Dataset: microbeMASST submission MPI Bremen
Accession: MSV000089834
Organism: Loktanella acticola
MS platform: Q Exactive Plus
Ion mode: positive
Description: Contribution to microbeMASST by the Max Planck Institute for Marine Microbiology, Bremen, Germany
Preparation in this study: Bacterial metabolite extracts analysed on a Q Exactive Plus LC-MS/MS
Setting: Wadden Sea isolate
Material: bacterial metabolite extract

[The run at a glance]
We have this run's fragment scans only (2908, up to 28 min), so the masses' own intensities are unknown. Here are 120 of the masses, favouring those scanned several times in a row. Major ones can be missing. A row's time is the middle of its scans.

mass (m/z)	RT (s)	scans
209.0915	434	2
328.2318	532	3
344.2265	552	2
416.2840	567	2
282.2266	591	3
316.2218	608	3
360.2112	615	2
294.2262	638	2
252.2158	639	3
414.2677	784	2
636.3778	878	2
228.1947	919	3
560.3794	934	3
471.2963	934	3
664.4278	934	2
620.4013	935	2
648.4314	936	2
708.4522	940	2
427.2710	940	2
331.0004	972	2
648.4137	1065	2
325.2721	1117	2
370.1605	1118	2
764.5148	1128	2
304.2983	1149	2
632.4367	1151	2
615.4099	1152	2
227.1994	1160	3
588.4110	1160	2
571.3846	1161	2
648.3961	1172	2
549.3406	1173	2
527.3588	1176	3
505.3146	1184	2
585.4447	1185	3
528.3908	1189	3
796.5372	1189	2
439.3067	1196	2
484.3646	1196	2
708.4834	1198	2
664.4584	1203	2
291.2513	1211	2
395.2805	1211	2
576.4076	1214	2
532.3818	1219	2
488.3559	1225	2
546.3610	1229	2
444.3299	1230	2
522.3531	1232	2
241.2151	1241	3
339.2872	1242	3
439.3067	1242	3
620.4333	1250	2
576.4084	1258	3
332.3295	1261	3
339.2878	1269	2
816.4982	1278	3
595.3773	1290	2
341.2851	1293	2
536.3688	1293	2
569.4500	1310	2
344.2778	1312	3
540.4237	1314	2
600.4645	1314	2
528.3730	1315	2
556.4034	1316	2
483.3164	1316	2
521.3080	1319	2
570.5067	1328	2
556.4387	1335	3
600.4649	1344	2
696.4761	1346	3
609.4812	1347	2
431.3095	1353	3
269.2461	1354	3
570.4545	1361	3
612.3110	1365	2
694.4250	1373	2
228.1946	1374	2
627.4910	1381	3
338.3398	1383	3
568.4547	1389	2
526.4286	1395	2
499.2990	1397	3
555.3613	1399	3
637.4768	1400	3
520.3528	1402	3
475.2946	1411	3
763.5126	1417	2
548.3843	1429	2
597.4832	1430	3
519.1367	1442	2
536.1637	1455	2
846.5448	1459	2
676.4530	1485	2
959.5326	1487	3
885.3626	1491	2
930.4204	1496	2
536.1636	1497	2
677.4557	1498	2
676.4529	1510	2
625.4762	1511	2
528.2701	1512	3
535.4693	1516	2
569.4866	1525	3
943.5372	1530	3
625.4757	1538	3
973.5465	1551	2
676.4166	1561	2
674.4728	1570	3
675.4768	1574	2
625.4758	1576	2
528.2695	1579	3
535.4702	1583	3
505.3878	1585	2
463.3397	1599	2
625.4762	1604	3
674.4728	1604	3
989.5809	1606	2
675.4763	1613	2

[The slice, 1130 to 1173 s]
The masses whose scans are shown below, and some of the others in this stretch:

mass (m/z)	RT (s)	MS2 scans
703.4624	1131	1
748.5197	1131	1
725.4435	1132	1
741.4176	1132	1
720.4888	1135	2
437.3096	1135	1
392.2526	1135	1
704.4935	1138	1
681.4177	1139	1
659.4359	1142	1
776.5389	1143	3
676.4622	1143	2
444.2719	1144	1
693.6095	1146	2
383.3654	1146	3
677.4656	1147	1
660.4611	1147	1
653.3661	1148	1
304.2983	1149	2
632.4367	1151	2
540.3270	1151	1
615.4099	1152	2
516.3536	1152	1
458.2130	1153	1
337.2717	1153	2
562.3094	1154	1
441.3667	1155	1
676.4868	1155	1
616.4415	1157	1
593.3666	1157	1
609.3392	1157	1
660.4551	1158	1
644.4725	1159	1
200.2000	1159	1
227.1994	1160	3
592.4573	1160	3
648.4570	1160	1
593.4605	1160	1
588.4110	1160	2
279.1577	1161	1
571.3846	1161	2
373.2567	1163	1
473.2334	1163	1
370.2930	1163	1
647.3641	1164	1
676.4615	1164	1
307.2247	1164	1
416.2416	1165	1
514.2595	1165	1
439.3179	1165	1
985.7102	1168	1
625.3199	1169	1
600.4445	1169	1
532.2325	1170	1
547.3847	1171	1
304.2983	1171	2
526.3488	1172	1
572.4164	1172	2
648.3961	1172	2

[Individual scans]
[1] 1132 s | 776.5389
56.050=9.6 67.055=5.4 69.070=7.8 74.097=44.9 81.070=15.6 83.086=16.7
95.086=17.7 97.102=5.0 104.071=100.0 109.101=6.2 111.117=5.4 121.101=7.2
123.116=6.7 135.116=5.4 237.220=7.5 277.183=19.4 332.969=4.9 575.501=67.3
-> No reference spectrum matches. No formula scored well. Low-mass fragments fit 135.116 C10H15+, 123.116 C9H15+, 121.101 C9H13+, 111.117 C8H15+, 109.101 C8H13+, 104.071 C4H10NO2+, 95.086 C7H11+, 83.086 C6H11+, 81.070 C6H9+, 74.097 C4H12N+, 69.070 C5H9+, 67.055 C5H7+, 56.050 C3H6N+.

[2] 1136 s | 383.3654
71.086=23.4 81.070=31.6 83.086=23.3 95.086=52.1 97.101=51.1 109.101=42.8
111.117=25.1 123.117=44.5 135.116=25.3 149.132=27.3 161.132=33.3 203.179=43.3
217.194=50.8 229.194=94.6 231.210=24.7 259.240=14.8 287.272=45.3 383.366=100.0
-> Ion formula C28H47+; adduct and structure open. Confidence 0.97.
Annotated peaks:
71.086 C5H11+
81.070 C6H9+
83.086 C6H11+
95.086 C7H11+
97.101 C7H13+
109.101 C8H13+
111.117 C8H15+
123.117 C9H15+
135.116 C10H15+
149.132 C11H17+
161.132 C12H17+
203.179 C15H23+
217.194 C16H25+
229.194 C17H25+
231.210 C17H27+
287.272 C21H35+ loss of C7H12
383.366 C28H47+ (precursor)

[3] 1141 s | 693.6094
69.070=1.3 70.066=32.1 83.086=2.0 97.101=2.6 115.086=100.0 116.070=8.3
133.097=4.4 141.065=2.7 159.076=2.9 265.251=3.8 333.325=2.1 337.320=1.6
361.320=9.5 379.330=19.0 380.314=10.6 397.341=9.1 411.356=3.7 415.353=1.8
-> Likely formula C42H80N2O5 ([M+H]+, ion C42H81N2O5+). Confidence 0.98. Class: Carboxylic acids and derivatives.
Annotated peaks:
70.066 C4H8N+
115.086 C5H11N2O+
116.070 C5H10NO2+
133.097 C5H13N2O2+
361.320 C23H41N2O+
379.330 C23H43N2O2+
380.314 C23H42NO3+
397.341 C23H45N2O3+
Possible structures for C42H80N2O5 [M+H]+ (probability):
CCCCCCCCCCCCCCCC(CC(=O)NC(CCCN)C(=O)O)OC(=O)CCCCCCCCCC1CC1CCCCCC (0.24)
CCCCCCCCCC=CCCCCCCCC(=O)OC(CCCCCCCCC)CCCCCCCC(=O)NC(CCCN)C(=O)O (0.03)
CCCCCCCCC=CCCCCCCCCC(=O)OC(CCCCCCCCCCCCCCC)CC(=O)NC(CCCN)C(=O)O (in silico) (0.03)
something else (0.70)

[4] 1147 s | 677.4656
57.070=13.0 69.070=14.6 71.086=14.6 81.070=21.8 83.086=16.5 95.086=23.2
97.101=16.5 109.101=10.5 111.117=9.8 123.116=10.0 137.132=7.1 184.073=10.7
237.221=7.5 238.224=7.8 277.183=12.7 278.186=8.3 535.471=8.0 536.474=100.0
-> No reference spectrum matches. No formula scored well. Low-mass fragments fit 137.132 C10H17+, 123.116 C9H15+, 111.117 C8H15+, 109.101 C8H13+, 97.101 C7H13+, 95.086 C7H11+, 83.086 C6H11+, 81.070 C6H9+, 71.086 C5H11+, 69.070 C5H9+.

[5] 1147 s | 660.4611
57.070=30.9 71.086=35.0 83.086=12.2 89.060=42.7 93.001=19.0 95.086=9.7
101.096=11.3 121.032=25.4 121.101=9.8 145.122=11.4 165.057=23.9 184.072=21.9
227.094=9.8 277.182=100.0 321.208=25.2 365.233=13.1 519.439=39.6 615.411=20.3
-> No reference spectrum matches. No formula scored well. Low-mass fragments fit 145.122 C8H17O2+, 121.101 C9H13+, 101.096 C6H13O+, 95.086 C7H11+, 89.060 C4H9O2+, 83.086 C6H11+, 71.086 C5H11+.

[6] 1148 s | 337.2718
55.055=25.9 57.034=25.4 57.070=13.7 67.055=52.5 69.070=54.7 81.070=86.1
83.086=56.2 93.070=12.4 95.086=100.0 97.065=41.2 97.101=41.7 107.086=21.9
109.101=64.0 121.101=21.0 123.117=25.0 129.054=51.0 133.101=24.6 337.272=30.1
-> Tentatively the lipid MG 18:2 (C21H38O4, [M+H-H2O]+). Confidence 0.69.
Annotated peaks:
55.055 C4H7+
57.034 C3H5O+
57.070 C4H9+
67.055 C5H7+
69.070 C5H9+
81.070 C6H9+
83.086 C6H11+
93.070 C7H9+
95.086 C7H11+
97.065 C6H9O+
97.101 C7H13+
107.086 C8H11+
109.101 C8H13+
121.101 C9H13+
123.117 C9H15+
129.054 C6H9O3+
133.101 C10H13+
337.272 C21H37O3+ (precursor)

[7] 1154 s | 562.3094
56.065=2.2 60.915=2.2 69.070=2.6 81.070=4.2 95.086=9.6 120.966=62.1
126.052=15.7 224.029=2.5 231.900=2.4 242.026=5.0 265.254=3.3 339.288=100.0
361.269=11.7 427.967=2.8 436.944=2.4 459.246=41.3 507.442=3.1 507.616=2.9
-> Tentatively the lipid PE 20:0;O (C25H50NO9P, [M+Na]+). Confidence 0.51.
Annotated peaks:
81.070 C6H9+
95.086 C7H11+
126.052 C4H9NNaO2+
459.246 C21H41NaO7P+

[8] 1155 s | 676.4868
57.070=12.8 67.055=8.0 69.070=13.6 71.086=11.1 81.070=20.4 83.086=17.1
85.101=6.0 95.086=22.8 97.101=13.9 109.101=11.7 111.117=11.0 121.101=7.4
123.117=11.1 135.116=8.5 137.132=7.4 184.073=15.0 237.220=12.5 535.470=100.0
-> Ion formula C36H71NO8P+; adduct and structure open. Confidence 1.00. Class: Glycerophospholipids.
Annotated peaks:
57.070 C4H9+
67.055 C5H7+
69.070 C5H9+
71.086 C5H11+
81.070 C6H9+
83.086 C6H11+
85.101 C6H13+
95.086 C7H11+
97.101 C7H13+
109.101 C8H13+
111.117 C8H15+
121.101 C9H13+
123.117 C9H15+
135.116 C10H15+
137.132 C10H17+
184.073 C5H15NO4P+
237.220 C16H29O+
535.470 C34H63O4+

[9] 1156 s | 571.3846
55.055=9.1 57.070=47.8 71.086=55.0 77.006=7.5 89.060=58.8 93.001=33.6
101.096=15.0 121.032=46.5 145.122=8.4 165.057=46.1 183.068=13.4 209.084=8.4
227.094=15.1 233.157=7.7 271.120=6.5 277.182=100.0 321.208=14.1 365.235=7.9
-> Best ion formula, uncertain: C28H59O9S+. Another ion of the same compound would help confirm this. Confidence 0.75.
Annotated peaks:
55.055 C4H7+
57.070 C4H9+
71.086 C5H11+
77.006 C2H5OS+
89.060 C4H9O2+
93.001 C2H5O2S+
101.096 C6H13O+
121.032 C4H9O2S+
145.122 C8H17O2+
165.057 C6H13O3S+
183.068 C6H15O4S+
209.084 C8H17O4S+
227.094 C8H19O5S+
233.157 C12H25O2S+
271.120 C10H23O6S+
277.182 C14H29O3S+
321.208 C16H33O4S+
365.235 C18H37O5S+

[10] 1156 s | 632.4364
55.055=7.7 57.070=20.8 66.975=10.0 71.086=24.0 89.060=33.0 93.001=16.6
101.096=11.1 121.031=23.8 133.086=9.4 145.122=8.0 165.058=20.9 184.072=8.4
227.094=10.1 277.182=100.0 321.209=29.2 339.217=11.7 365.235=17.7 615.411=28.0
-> Best ion formula, uncertain: C30H66NO10S+. Confidence 0.83.
Annotated peaks:
55.055 C4H7+
57.070 C4H9+
71.086 C5H11+
89.060 C4H9O2+
93.001 C2H5O2S+
101.096 C6H13O+
121.031 C4H9O2S+
133.086 C6H13O3+
145.122 C8H17O2+
165.058 C6H13O3S+
227.094 C8H19O5S+
321.209 C16H33O4S+
339.217 C19H31O5+
615.411 C30H63O10S+ loss of NH3

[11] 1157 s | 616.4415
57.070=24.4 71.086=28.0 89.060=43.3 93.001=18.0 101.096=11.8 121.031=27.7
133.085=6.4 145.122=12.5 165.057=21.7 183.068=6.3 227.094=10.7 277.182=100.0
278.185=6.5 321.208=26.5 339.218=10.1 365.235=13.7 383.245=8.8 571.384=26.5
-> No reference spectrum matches. No formula scored well. Low-mass fragments fit 101.096 C6H13O+, 89.060 C4H9O2+, 71.086 C5H11+, 57.070 C4H9+.

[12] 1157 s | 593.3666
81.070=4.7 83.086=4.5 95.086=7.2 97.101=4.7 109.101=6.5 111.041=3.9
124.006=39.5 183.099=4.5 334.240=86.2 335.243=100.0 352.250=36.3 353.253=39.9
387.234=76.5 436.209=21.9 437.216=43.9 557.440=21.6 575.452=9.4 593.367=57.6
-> Best ion formula, uncertain: C28H58NaO9S+. Another ion of the same compound would help confirm this. Confidence 0.73.
Annotated peaks:
81.070 C6H9+
83.086 C6H11+
95.086 C7H11+
97.101 C7H13+
109.101 C8H13+
183.099 C8H16NaO3+
335.243 C17H35O6+
353.253 C17H37O7+
387.234 C18H36NaO7+
437.216 C18H38NaO8S+
593.367 C28H58NaO9S+ (precursor)

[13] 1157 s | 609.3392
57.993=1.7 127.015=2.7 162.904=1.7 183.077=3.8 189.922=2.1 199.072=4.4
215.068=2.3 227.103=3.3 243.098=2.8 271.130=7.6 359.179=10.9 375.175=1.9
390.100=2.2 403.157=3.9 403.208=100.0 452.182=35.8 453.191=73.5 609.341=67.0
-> Best ion formula, uncertain: C28H58KO9S+. Another ion of the same compound would help confirm this. Confidence 0.62.
Annotated peaks:
199.072 C8H16KO3+
271.130 C12H24KO4+
403.208 C18H36KO7+
453.191 C18H38KO8S+
609.341 C28H58KO9S+ (precursor)

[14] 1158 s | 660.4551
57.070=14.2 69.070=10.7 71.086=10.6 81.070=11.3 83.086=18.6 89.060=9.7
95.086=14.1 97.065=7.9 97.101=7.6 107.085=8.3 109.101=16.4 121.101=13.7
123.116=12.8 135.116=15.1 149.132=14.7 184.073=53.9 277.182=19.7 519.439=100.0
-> Ion formula C35H67NO8P+; adduct and structure open. Confidence 1.00. Class: Glycerophospholipids.
Annotated peaks:
57.070 C4H9+
69.070 C5H9+
71.086 C5H11+
81.070 C6H9+
83.086 C6H11+
95.086 C7H11+
97.065 C6H9O+
97.101 C7H13+
107.085 C8H11+
109.101 C8H13+
121.101 C9H13+
123.116 C9H15+
135.116 C10H15+
149.132 C11H17+
184.073 C5H15NO4P+
277.182 C20H23N+•
519.439 C33H59O4+

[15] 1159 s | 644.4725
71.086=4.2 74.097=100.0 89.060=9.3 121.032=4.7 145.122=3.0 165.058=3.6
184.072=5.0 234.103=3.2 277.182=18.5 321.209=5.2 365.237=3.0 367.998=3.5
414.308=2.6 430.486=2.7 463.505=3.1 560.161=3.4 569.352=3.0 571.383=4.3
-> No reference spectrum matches. No formula scored well. Low-mass fragments fit 89.060 C4H9O2+, 74.097 C4H12N+.

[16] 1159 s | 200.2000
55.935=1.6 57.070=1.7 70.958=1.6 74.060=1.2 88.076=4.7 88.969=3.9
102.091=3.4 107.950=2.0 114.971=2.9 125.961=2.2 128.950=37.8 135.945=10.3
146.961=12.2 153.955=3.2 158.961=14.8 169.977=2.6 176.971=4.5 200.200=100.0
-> Best ion formula, uncertain: C12H26NO+.

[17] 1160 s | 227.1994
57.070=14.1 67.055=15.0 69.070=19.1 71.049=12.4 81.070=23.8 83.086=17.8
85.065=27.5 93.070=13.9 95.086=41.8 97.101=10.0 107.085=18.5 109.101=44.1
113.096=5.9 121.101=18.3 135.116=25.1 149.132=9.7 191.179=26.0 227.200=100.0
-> Likely formula C14H26O2 ([M+H]+, ion C14H27O2+). Confidence 0.95.
Annotated peaks:
57.070 C4H9+
67.055 C5H7+
69.070 C5H9+
71.049 C4H7O+
81.070 C6H9+
83.086 C6H11+
85.065 C5H9O+
93.070 C7H9+
95.086 C7H11+
97.101 C7H13+
107.085 C8H11+
109.101 C8H13+
113.096 C7H13O+
121.101 C9H13+
149.132 C11H17+
191.179 C14H23+ loss of 2 H2O
227.200 C14H27O2+ (precursor)

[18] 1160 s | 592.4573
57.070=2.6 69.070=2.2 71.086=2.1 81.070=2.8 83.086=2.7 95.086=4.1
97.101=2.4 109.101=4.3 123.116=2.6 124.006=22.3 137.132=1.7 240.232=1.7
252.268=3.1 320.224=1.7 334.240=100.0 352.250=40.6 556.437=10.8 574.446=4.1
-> Likely formula C32H65NO6S ([M+H]+, ion C32H66NO6S+). Confidence 0.96. Class: Fatty Acyls.
Annotated peaks:
95.086 C7H11+
109.101 C8H13+
124.006 C2H6NO3S+
334.240 C17H36NO3S+
352.250 C17H38NO4S+
556.437 C32H62NO4S+ loss of 2 H2O
Possible structures for C32H65NO6S [M+H]+ (probability):
CC(C)CCCCCCCCCCCC(O)C(CS(=O)(=O)O)NC(=O)C(O)CCCCCCCCCCC(C)C (0.23)
CCCCCCCCCCCCCCC(O)C(CS(=O)(=O)O)NC(=O)C(O)CCCCCCCCCCCCC (0.03)
something else (0.74)

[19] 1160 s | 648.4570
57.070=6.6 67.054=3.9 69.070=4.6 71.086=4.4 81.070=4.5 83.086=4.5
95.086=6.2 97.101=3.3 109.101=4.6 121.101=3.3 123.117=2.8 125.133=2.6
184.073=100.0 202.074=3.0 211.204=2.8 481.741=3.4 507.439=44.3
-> Ion formula C34H67NO8P+; adduct and structure open. Confidence 1.00. Class: Glycerophospholipids.
Annotated peaks:
57.070 C4H9+
69.070 C5H9+
71.086 C5H11+
81.070 C6H9+
83.086 C6H11+
95.086 C7H11+
109.101 C8H13+
184.073 C5H15NO4P+
507.439 C32H59O4+

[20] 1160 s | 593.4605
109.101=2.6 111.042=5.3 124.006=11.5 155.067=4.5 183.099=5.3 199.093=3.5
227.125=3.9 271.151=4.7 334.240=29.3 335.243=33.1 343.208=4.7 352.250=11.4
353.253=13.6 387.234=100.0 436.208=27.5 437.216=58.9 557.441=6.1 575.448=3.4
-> Ion formula C32H66NO6S+; adduct and structure open. The selected precursor is its M+1 isotope peak.

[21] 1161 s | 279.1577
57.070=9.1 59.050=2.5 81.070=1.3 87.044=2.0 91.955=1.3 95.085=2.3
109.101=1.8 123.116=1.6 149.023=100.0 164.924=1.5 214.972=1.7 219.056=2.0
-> Likely formula C16H22O4 ([M+H]+, ion C16H23O4+). Confidence 0.98. Class: Benzene and substituted derivatives.
Annotated peaks:
57.070 C4H9+
149.023 C8H5O3+

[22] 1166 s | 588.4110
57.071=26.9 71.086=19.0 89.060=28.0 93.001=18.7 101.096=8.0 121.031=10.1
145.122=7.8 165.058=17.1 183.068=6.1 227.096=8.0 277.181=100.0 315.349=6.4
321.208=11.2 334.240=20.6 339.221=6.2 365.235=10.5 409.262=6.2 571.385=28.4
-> Likely formula C28H58O9S ([M+NH4]+, ion C28H62NO9S+). Confidence 0.73.
Annotated peaks:
57.071 C4H9+
71.086 C5H11+
89.060 C4H9O2+
93.001 C2H5O2S+
101.096 C6H13O+
121.031 C4H9O2S+
145.122 C8H17O2+
165.058 C6H13O3S+
183.068 C6H15O4S+
339.221 C16H35O5S+
571.385 C28H59O9S+ loss of NH3
Possible structures for C28H58O9S [M+NH4]+ (probability):
CCCCCCCCCCS(=O)(=O)CCOCCOCCOCCOCCOCCOCCOCCCC (in silico) (0.09)
CCCCCCCCCCCCS(=O)(=O)OCCOCCOCCOCCOCCOCCOCCCC (in silico) (0.06)
something else (0.85)

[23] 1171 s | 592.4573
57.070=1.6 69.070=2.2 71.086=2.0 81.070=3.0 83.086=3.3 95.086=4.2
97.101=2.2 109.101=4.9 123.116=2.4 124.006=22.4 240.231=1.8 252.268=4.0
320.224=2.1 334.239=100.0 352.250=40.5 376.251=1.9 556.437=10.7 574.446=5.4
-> Likely formula C32H65NO6S ([M+H]+, ion C32H66NO6S+). Confidence 0.96. Class: Fatty Acyls.
Annotated peaks:
95.086 C7H11+
109.101 C8H13+
124.006 C2H6NO3S+
252.268 C17H34N+
334.239 C17H36NO3S+
352.250 C17H38NO4S+
556.437 C32H62NO4S+ loss of 2 H2O
Possible structures for C32H65NO6S [M+H]+ (probability):
CC(C)CCCCCCCCCCCC(O)C(CS(=O)(=O)O)NC(=O)C(O)CCCCCCCCCCC(C)C (0.23)
CCCCCCCCCCCCCCC(O)C(CS(=O)(=O)O)NC(=O)C(O)CCCCCCCCCCCCC (0.03)
something else (0.74)

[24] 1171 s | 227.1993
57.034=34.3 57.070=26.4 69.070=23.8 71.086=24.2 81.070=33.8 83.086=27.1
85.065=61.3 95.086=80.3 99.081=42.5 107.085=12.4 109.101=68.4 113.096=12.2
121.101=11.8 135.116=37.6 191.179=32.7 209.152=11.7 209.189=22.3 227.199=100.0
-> Likely formula C14H26O2 ([M+H]+, ion C14H27O2+). Confidence 0.92.
Annotated peaks:
57.034 C3H5O+
57.070 C4H9+
69.070 C5H9+
71.086 C5H11+
81.070 C6H9+
83.086 C6H11+
85.065 C5H9O+
95.086 C7H11+
99.081 C6H11O+
107.085 C8H11+
109.101 C8H13+
113.096 C7H13O+
121.101 C9H13+
191.179 C14H23+ loss of 2 H2O
209.189 C14H25O+ loss of H2O
227.199 C14H27O2+ (precursor)

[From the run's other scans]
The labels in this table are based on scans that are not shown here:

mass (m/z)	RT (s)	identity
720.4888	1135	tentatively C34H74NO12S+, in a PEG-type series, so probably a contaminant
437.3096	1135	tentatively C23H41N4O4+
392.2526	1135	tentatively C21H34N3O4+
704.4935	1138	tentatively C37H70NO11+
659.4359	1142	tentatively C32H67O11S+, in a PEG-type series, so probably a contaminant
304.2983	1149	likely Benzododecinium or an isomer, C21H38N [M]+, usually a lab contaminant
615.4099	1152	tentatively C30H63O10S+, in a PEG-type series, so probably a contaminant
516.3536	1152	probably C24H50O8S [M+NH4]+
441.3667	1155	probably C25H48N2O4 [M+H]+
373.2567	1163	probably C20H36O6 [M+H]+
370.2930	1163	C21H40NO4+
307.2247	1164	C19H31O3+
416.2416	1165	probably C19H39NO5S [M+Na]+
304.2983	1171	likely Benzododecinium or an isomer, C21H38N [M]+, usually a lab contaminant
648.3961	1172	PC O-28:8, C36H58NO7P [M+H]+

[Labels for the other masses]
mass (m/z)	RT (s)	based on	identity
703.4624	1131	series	likely a PEG-type polymer or detergent, one of a series 44.026 Da apart in neutral mass
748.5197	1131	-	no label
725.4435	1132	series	likely a PEG-type polymer or detergent, one of a series 44.026 Da apart in neutral mass
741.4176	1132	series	likely a PEG-type polymer or detergent, one of a series 44.026 Da apart in neutral mass
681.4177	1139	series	likely a PEG-type polymer or detergent, one of a series 44.026 Da apart in neutral mass
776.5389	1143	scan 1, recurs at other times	no label (perhaps background, or a peak's tail)
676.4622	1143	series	likely a PEG-type polymer or detergent, one of a series 44.026 Da apart in neutral mass
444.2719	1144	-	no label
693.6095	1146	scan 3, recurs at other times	probably C42H80N2O5 [M+H]+ (perhaps background, or a peak's tail)
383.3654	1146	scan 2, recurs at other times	C28H47+ (perhaps background, or a peak's tail)
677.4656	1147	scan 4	no label
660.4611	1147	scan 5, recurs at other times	no label (perhaps background, or a peak's tail)
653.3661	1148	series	likely a PEG-type polymer or detergent, one of a series 44.026 Da apart in neutral mass
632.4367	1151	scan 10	tentatively C30H66NO10S+, in a PEG-type series, so probably a contaminant
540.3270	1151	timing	probably [M+H]+ of the molecule that gives 562.3094 (tentatively PE 20:0;O)
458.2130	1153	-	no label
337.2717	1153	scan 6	tentatively MG 18:2, C21H38O4 [M+H-H2O]+
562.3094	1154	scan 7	tentatively PE 20:0;O, C25H50NO9P [M+Na]+
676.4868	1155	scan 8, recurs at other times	C36H71NO8P+ (perhaps background, or a peak's tail)
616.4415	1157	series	likely a PEG-type polymer or detergent, one of a series 44.026 Da apart in neutral mass
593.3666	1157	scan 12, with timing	probably [M+Na]+ of the molecule that gives 588.4110 (C28H58O9S), in a PEG-type series, so probably a contaminant
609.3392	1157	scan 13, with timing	probably [M+K]+ of the molecule that gives 588.4110 (C28H58O9S), in a PEG-type series, so probably a contaminant
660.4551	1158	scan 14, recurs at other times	C35H67NO8P+ (perhaps background, or a peak's tail)
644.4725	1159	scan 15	no label
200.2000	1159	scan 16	tentatively C12H26NO+
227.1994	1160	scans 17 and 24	probably C14H26O2 [M+H]+
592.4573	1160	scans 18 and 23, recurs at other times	probably C32H65NO6S [M+H]+ (perhaps background, or a peak's tail)
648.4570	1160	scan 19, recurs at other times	C34H67NO8P+ (perhaps background, or a peak's tail)
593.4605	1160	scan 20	perhaps an isotope peak of C32H66NO6S+
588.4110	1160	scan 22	probably C28H58O9S [M+NH4]+, in a PEG-type series, so probably a contaminant
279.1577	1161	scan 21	probably C16H22O4 [M+H]+
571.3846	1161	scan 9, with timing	probably [M+H]+ of the molecule that gives 588.4110 (C28H58O9S), in a PEG-type series, so probably a contaminant
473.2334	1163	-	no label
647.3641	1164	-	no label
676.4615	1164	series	likely a PEG-type polymer or detergent, one of a series 44.026 Da apart in neutral mass
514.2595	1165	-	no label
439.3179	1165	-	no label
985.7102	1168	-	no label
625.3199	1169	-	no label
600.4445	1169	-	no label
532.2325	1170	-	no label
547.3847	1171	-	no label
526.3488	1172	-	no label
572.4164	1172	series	likely a PEG-type polymer or detergent, one of a series 44.026 Da apart in neutral mass

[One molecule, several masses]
- At 1154 s, 2 masses probably come from one molecule, tentatively PE 20:0;O (C25H50NO9P): 562.3094 [M+Na]+ and 540.3270 [M+H]+.
- At 1160 s, 4 masses probably come from one molecule, C28H58O9S, in a PEG-type series, so probably a contaminant: 588.4110 [M+NH4]+, 571.3846 [M+H]+, 593.3666 [M+Na]+ and 609.3392 [M+K]+.